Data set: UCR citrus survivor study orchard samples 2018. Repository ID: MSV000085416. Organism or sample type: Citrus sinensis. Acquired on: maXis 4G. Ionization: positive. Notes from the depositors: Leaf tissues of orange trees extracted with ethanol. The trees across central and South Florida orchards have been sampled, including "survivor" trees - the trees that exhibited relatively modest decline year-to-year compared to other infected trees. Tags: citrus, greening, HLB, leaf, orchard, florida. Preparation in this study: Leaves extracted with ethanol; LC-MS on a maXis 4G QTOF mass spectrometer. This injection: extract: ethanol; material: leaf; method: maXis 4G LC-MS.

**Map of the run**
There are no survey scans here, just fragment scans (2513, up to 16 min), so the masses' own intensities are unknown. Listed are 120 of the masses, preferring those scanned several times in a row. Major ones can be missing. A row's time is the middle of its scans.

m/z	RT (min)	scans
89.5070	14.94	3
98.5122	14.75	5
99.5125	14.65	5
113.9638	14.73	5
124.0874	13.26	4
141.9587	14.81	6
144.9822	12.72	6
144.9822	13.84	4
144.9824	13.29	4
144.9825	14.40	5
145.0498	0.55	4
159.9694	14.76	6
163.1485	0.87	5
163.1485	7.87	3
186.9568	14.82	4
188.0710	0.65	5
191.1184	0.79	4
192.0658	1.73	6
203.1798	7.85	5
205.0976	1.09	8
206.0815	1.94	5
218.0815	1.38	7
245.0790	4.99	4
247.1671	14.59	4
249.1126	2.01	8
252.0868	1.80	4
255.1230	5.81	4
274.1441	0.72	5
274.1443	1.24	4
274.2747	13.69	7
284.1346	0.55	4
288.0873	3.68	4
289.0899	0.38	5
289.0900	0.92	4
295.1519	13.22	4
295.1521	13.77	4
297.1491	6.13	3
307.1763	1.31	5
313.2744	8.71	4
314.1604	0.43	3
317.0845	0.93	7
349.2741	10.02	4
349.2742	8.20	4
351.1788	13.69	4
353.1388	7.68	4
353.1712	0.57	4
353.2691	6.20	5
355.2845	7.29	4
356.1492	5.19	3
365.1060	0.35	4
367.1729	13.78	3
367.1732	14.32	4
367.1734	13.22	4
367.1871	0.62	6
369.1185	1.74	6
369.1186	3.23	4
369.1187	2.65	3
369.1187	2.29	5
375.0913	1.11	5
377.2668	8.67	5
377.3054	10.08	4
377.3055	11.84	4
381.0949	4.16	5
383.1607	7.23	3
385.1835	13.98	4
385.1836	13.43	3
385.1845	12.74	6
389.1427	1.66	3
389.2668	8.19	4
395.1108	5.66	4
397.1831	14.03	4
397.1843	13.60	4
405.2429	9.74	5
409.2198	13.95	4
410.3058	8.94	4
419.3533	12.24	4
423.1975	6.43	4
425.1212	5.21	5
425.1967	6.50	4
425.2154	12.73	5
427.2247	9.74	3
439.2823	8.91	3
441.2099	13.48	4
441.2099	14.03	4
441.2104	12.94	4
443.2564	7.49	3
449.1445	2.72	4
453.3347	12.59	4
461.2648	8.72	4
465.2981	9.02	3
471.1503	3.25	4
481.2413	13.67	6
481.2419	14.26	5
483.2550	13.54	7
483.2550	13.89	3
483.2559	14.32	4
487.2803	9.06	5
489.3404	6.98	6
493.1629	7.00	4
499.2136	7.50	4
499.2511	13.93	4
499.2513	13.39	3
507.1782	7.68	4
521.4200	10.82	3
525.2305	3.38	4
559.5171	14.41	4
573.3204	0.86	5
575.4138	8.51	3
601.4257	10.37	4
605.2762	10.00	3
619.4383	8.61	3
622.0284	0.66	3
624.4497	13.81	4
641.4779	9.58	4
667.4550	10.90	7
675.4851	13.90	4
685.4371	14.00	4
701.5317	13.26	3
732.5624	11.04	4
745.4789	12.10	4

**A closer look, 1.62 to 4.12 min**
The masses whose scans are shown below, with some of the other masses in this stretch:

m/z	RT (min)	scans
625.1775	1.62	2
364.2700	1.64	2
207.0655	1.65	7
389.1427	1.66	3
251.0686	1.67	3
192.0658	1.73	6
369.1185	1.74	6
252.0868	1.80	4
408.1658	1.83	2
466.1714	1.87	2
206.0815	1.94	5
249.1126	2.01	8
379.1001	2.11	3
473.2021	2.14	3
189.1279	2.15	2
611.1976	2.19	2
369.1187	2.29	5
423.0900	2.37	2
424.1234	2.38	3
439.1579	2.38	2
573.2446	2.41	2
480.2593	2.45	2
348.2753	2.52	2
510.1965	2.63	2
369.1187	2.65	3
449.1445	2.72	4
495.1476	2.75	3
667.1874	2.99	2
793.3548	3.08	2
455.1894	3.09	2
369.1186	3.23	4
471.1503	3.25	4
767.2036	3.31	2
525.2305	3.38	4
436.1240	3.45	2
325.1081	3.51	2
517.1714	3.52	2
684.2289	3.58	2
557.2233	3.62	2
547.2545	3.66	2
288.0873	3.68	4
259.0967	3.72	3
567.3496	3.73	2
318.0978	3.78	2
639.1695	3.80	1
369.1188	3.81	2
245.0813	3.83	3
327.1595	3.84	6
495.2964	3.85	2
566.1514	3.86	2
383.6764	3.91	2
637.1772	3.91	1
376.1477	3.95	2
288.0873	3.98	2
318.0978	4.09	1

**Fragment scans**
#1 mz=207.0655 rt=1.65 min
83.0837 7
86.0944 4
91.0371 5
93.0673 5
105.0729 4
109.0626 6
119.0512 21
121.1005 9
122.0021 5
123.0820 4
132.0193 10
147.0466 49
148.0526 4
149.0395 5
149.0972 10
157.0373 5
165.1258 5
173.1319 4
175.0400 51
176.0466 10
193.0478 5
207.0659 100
Ion formula C11H11O4+; adduct and structure open.

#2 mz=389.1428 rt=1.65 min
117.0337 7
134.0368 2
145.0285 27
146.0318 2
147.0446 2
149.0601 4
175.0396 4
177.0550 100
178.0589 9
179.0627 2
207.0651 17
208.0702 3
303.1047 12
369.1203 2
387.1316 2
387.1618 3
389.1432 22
Ion formula probably C15H26NaO10+.
Peaks: 117.0337: C8H5O+; 145.0285: C9H5O2+; 149.0601: C9H9O2+; 177.0550: C10H9O3+; 207.0651: C11H11O4+; 303.1047: C11H20NaO8+ loss of C4H6O2; 389.1432: precursor

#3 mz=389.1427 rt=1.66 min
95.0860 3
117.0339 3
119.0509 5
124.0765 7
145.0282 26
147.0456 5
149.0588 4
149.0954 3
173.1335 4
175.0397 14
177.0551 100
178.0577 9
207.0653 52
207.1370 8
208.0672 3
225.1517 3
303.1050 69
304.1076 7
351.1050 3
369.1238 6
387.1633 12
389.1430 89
Ion formula probably C15H26NaO10+.
Peaks: 145.0282: C9H5O2+; 175.0397: C10H7O3+; 177.0551: C10H9O3+; 207.0653: C11H11O4+; 303.1050: C11H20NaO8+ loss of C4H6O2; 389.1430: precursor

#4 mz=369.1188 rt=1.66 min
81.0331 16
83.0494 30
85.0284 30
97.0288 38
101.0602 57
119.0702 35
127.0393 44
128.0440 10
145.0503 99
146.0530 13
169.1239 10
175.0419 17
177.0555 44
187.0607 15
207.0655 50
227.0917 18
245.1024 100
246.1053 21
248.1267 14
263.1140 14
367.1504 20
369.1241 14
Ion formula C17H21O9+; adduct and structure open. This scan alone may not settle the call.
Peaks: 81.0331: C5H5O+; 83.0494: C5H7O+; 85.0284: C4H5O2+; 97.0288: C5H5O2+; 101.0602: C5H9O2+; 119.0702: C5H11O3+; 127.0393: C6H7O3+; 145.0503: C6H9O4+; 177.0555: C10H9O3+; 187.0607: C8H11O5+; 207.0655: C11H11O4+; 227.0917: C11H15O5+; 245.1024: C11H17O6+

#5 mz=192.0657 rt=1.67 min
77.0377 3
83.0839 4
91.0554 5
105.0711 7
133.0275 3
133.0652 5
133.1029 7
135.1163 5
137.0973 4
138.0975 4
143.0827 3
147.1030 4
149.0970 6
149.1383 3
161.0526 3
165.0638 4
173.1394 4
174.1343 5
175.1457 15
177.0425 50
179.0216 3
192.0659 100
Ion formula probably C10H10NO3+.
Peaks: 77.0377: C6H5+; 133.0652: C9H9O+ loss of CHNO2; 177.0425: C9H7NO3+•; 192.0659: precursor

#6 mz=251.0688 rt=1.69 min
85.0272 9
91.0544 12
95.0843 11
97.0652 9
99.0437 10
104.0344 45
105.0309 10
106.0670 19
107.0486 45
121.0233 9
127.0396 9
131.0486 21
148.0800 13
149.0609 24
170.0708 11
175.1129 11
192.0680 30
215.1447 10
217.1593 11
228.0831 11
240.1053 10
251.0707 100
Low-mass fragments fit 127.0396 C6H7O3+, 104.0344 C3H6NO3+, 97.0652 C6H9O+, 91.0544 C7H7+. Commonly read as 91.0544 (benzyl or tropylium), though other structures fit.

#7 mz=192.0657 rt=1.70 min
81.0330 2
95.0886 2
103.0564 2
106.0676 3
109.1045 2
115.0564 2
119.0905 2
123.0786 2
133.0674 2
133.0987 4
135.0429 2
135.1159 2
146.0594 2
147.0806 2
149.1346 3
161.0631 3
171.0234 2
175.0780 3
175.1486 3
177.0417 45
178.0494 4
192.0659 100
C10H10NO3+; most likely C10H9NO3 as [M+H]+. No structure assigned.
Peaks: 81.0330: C5H5O+; 146.0594: C9H8NO+ loss of CH2O2; 177.0417: C9H7NO3+•; 178.0494: C9H8NO3+ loss of CH2; 192.0659: precursor

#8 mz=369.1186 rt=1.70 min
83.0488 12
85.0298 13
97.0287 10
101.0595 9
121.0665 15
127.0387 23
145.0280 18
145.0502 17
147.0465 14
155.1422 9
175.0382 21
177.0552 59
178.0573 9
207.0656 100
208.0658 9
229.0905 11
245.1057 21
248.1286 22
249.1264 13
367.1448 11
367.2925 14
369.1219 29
C17H21O9+; most likely C17H20O9 as [M+H]+. No structure assigned. This scan alone may not settle the call.
Peaks: 83.0488: C5H7O+; 97.0287: C5H5O2+; 101.0595: C5H9O2+; 127.0387: C6H7O3+; 145.0280: C9H5O2+; 145.0502: C6H9O4+; 175.0382: C10H7O3+; 177.0552: C10H9O3+; 207.0656: C11H11O4+; 369.1219: precursor

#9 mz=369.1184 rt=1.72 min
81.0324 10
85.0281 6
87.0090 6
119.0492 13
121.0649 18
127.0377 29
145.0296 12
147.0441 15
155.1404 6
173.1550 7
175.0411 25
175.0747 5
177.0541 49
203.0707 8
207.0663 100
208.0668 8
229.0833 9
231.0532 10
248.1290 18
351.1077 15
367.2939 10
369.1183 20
C17H21O9+; most likely C17H20O9 as [M+H]+. No structure assigned. This scan alone may not settle the call.
Peaks: 85.0281: C4H5O2+; 119.0492: C8H7O+; 121.0649: C8H9O+; 145.0296: C9H5O2+; 147.0441: C9H7O2+; 175.0747: C11H11O2+; 177.0541: C10H9O3+; 203.0707: C12H11O3+; 207.0663: C11H11O4+; 351.1077: C17H19O8+ loss of H2O; 369.1183: precursor

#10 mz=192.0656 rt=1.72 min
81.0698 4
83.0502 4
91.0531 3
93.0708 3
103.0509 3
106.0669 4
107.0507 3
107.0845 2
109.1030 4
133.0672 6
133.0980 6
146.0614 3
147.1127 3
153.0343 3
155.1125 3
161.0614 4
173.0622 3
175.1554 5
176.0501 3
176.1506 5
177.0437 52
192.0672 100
Ion formula probably C10H10NO3+.

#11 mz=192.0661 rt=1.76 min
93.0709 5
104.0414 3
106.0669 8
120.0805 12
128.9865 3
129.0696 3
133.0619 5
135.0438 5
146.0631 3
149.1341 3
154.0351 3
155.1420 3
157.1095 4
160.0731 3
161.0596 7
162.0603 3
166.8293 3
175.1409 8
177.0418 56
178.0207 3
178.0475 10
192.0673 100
Ranked ion formulas (unconfirmed): C10H10NO3+, score 0.91. Top candidate: [M+H]+ of C10H9NO3. Assuming C10H10NO3+: fragments: 135.0438 C8H7O2+, 120.0805 C8H10N+, 93.0709 C7H9+.

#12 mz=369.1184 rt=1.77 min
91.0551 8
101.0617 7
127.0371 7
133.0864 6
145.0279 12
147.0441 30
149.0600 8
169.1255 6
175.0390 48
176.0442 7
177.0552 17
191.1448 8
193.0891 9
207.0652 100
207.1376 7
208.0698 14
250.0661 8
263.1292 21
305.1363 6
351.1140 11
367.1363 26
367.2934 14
C17H21O9+; most likely C17H20O9 as [M+H]+. No structure assigned. Class: Cinnamic acids and derivatives.
Peaks: 91.0551: C7H7+; 133.0864: C6H13O3+; 145.0279: C9H5O2+; 147.0441: C9H7O2+; 149.0600: C9H9O2+; 175.0390: C10H7O3+; 177.0552: C10H9O3+; 207.0652: C11H11O4+; 207.1376: C13H19O2+

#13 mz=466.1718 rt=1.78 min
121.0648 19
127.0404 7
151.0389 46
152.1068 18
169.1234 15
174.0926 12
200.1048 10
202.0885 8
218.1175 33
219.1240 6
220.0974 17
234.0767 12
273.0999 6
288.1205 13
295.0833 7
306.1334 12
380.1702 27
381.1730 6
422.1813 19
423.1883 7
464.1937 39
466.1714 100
Precursor loses CO2 to 422.1813, C3H2O3 to 380.1702. Low-mass fragments fit 152.1068 C9H14NO+, 121.0648 C8H9O+.

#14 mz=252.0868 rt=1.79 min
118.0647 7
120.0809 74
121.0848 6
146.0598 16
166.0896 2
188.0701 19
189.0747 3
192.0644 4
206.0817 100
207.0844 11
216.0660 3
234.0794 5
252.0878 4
Likely n-carboxyacetyl-d-phenylalanine, O=C(O)CC(=O)NC(Cc1ccccc1)C(=O)O (C12H13NO5, [M+H]+). Class: Carboxylic acids and derivatives.
Ranked candidates for C12H13NO5 [M+H]+: n-carboxyacetyl-d-phenylalanine, O=C(O)CC(=O)NC(Cc1ccccc1)C(=O)O 0.74; other 0.26
Peaks: 118.0647: C8H8N+; 120.0809: C8H10N+ phenylalanine immonium; 146.0598: C9H8NO+; 188.0701: C11H10NO2+ loss of CH2O2 + H2O; 206.0817: C11H12NO3+ loss of CH2O2; 252.0878: precursor

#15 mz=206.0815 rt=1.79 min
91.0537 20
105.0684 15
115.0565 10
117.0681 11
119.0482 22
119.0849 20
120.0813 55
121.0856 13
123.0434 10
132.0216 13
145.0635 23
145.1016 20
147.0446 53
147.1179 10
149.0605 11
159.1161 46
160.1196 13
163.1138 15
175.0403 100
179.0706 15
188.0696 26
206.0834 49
Ion formula C11H12NO3+; adduct and structure open. This scan alone may not settle the call.

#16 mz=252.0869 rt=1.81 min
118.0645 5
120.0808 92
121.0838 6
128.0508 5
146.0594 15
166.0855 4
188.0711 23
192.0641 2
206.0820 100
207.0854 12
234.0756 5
Likely n-carboxyacetyl-d-phenylalanine, O=C(O)CC(=O)NC(Cc1ccccc1)C(=O)O (C12H13NO5, [M+H]+). Class: Carboxylic acids and derivatives.
Ranked candidates for C12H13NO5 [M+H]+: n-carboxyacetyl-d-phenylalanine, O=C(O)CC(=O)NC(Cc1ccccc1)C(=O)O 0.75; other 0.25
Peaks: 118.0645: C8H8N+; 120.0808: C8H10N+ phenylalanine immonium; 146.0594: C9H8NO+; 166.0855: C9H12NO2+ (piece *NC(Cc1ccccc1)C(=O)O); 188.0711: C11H10NO2+ loss of CH2O2 + H2O; 206.0820: C11H12NO3+ loss of CH2O2; 234.0756: C12H12NO4+ loss of H2O

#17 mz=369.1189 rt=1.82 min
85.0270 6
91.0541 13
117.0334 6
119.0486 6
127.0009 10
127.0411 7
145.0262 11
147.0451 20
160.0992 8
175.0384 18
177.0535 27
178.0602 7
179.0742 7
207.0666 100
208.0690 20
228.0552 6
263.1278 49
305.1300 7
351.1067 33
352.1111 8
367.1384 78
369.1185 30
Ion formula probably C17H21O9+.

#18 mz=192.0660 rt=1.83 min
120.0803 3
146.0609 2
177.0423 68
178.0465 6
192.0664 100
C10H10NO3+; most likely C10H9NO3 as [M+H]+. No structure assigned. This scan alone may not settle the call.
Ranked candidates for C10H9NO3 [M+H]+: 7-hydroxy-6-methoxy-1H-quinolin-2-one, COc1cc2ccc(O)nc2cc1O 0.06; 4-hydroxy-8-methoxy-1H-quinolin-2-one, COc1cccc2c(O)cc(=O)[nH]c12 0.04; other 0.90
Peaks: 120.0803: C8H10N+ loss of C2O3; 177.0423: C9H7NO3+•; 192.0664: precursor

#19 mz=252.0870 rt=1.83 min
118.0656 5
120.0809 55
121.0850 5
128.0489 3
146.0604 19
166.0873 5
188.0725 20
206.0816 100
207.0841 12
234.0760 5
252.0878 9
Likely n-carboxyacetyl-d-phenylalanine, O=C(O)CC(=O)NC(Cc1ccccc1)C(=O)O (C12H13NO5, [M+H]+). Class: Carboxylic acids and derivatives.
Ranked candidates for C12H13NO5 [M+H]+: n-carboxyacetyl-d-phenylalanine, O=C(O)CC(=O)NC(Cc1ccccc1)C(=O)O 0.74; other 0.26
Peaks: 118.0656: C8H8N+; 120.0809: C8H10N+ phenylalanine immonium; 146.0604: C9H8NO+; 166.0873: C9H12NO2+ (piece *NC(Cc1ccccc1)C(=O)O); 206.0816: C11H12NO3+ loss of CH2O2; 234.0760: C12H12NO4+ loss of H2O; 252.0878: precursor

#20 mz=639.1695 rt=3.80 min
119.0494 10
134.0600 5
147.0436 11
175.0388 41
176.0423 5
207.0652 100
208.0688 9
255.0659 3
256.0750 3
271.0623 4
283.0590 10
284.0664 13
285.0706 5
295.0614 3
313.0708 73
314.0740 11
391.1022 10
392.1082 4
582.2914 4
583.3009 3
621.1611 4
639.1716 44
Tentatively COc1cc(C=CC(=O)OC2C(c3c(O)cc4oc(-c5ccc(O)cc5)cc(=O)c4c3O)OC(CO)C(O)C2O)cc(OC)c1O or a related isomer (C32H30O14, [M+H]+). Class: Flavonoids.
Ranked candidates for C32H30O14 [M+H]+: COc1cc(C=CC(=O)OC2C(c3c(O)cc4oc(-c5ccc(O)cc5)cc(=O)c4c3O)OC(CO)C(O)C2O)cc(OC)c1O 0.18; COc1cc(C=CC(=O)OC2C(c3c(O)cc(O)c4c(=O)cc(-c5ccc(O)cc5)oc34)OC(CO)C(O)C2O)cc(OC)c1O (in silico) 0.04; COc1cc(C=CC(=O)OCC2OC(c3c(O)cc(O)c4c(=O)cc(-c5ccc(O)cc5)oc34)C(O)C(O)C2O)cc(OC)c1O (in silico) 0.03; other 0.75
Peaks: 119.0494: C8H7O+; 147.0436: C9H7O2+; 175.0388: C10H7O3+; 207.0652: C11H11O4+; 313.0708: C17H13O6+; 391.1022: C19H19O9+; 639.1716: precursor

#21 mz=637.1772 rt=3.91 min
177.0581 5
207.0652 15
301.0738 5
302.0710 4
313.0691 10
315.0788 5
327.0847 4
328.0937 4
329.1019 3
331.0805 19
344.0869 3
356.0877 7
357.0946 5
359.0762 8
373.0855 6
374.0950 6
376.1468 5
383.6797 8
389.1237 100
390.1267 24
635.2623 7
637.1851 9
C29H33O16+; most likely C29H32O16 as [M+H]+. No structure assigned.
Peaks: 207.0652: C11H11O4+; 331.0805: C17H15O7+; 359.0762: C18H15O8+; 389.1237: C20H21O8+

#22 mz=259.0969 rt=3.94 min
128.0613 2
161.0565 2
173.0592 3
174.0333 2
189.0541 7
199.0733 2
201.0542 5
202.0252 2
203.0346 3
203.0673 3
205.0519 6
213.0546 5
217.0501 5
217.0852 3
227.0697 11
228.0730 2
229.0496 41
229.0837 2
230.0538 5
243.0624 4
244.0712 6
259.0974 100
C15H15O4+; most likely C15H14O4 as [M+H]+. No structure assigned. Class: Coumarins and derivatives.
Ranked candidates for C15H14O4 [M+H]+: Xanthoxyletin, COc1c2c(cc3oc(=O)ccc13)OC(C)(C)C=C2 0.24; 5-Methoxyseselin, COc1cc2c(c3oc(=O)ccc13)C=CC(C)(C)O2 0.07; other 0.69
Peaks: 173.0592: C11H9O2+ loss of C4H6O2; 189.0541: C11H9O3+ loss of C4H6O; 201.0542: C12H9O3+ loss of C3H6O; 203.0346: C11H7O4+ loss of C4H8; 213.0546: C13H9O3+ loss of C2H6O; 217.0501: C12H9O4+ loss of C3H6; 227.0697: C14H11O3+ loss of CH4O; 229.0496: C13H9O4+ loss of C2H6; 259.0974: precursor

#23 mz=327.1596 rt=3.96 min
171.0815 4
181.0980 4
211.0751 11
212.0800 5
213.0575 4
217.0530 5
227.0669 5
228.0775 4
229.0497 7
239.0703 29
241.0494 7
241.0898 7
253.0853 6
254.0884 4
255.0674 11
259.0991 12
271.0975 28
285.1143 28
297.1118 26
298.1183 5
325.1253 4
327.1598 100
C20H23O4+; most likely C20H22O4 as [M+H]+. No structure assigned.
Ranked candidates for C20H22O4 [M+H]+: Dentatin, C=CC(C)(C)c1c2c(c(OC)c3ccc(=O)oc13)C=CC(C)(C)O2 0.29; C=CC(C)(C)c1c(OC)c2c(c3ccc(=O)oc13)OC(C)(C)C=C2 0.17; other 0.54
Peaks: 171.0815: C12H11O+; 211.0751: C14H11O2+; 228.0775: C14H12O3+•; 229.0497: C13H9O4+ loss of C7H14; 239.0703: C15H11O3+ loss of C5H12O; 241.0494: C14H9O4+ loss of C6H14; 253.0853: C16H13O3+ loss of C4H10O; 271.0975: C16H15O4+ loss of C4H8; 297.1118: C18H17O4+ loss of C2H6; 327.1598: precursor

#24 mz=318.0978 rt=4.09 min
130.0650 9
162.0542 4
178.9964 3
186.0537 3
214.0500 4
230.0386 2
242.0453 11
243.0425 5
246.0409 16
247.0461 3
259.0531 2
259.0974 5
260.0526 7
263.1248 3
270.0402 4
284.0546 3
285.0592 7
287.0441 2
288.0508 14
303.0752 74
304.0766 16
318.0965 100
C16H16NO6+; most likely C16H15NO6 as [M+H]+. No structure assigned.
Peaks: 130.0650: C9H8N+; 162.0542: C9H8NO2+; 214.0500: C12H8NO3+; 242.0453: C13H8NO4+ loss of C3H8O2; 246.0409: C12H8NO5+ loss of C4H8O; 259.0974: C15H15O4+ loss of CHNO2; 270.0402: C14H8NO5+; 288.0508: C14H10NO6+ loss of C2H6; 303.0752: C15H13NO6+•; 318.0965: precursor

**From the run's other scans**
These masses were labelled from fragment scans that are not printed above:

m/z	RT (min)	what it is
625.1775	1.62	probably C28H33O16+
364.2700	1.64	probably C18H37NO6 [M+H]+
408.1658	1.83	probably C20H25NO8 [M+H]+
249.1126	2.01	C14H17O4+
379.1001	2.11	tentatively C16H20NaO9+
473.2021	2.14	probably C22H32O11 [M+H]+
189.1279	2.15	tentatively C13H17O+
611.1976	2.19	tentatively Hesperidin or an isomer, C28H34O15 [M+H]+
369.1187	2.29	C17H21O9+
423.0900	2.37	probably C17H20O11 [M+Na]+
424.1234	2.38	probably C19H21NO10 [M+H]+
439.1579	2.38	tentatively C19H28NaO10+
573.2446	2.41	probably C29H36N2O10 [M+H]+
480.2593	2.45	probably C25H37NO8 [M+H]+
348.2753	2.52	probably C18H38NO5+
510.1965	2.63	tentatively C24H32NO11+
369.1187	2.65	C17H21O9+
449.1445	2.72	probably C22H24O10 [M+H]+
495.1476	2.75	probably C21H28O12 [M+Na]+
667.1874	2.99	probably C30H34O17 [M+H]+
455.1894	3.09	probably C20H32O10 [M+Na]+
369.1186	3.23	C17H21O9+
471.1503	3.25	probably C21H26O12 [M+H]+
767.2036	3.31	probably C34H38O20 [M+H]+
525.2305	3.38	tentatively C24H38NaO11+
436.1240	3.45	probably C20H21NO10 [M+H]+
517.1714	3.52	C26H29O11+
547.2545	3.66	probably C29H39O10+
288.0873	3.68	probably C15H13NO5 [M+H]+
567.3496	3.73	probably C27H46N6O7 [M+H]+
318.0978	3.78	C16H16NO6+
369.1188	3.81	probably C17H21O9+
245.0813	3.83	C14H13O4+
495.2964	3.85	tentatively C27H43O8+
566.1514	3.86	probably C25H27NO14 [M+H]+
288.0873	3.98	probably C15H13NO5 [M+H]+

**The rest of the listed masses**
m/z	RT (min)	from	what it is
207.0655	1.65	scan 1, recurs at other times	probably C11H11O4+ (perhaps background, or a peak's tail)
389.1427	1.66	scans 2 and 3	tentatively C15H26NaO10+
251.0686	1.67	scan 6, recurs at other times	unknown (perhaps background, or a peak's tail)
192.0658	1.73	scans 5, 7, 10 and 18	probably C10H9NO3 [M+H]+
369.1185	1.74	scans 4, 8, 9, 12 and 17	probably C17H20O9 [M+H]+
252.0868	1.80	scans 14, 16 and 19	likely n-carboxyacetyl-d-phenylalanine, C12H13NO5 [M+H]+
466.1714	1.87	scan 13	unknown
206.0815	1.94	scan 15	probably C11H12NO3+
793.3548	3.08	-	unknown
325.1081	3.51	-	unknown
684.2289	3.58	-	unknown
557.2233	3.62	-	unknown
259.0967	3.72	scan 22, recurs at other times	probably C15H14O4 [M+H]+ (perhaps background, or a peak's tail)
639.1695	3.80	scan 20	tentatively COc1cc(C=CC(=O)OC2C(c3c(O)cc4oc(-c5ccc(O)cc5)cc(=O)c4c3O)OC(CO)C(O)C2O)cc(OC)c1O or an isomer, C32H30O14 [M+H]+
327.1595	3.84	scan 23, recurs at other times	probably C20H22O4 [M+H]+ (perhaps background, or a peak's tail)
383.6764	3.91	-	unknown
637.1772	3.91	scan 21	probably C29H32O16 [M+H]+
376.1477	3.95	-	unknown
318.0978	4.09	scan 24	probably C16H15NO6 [M+H]+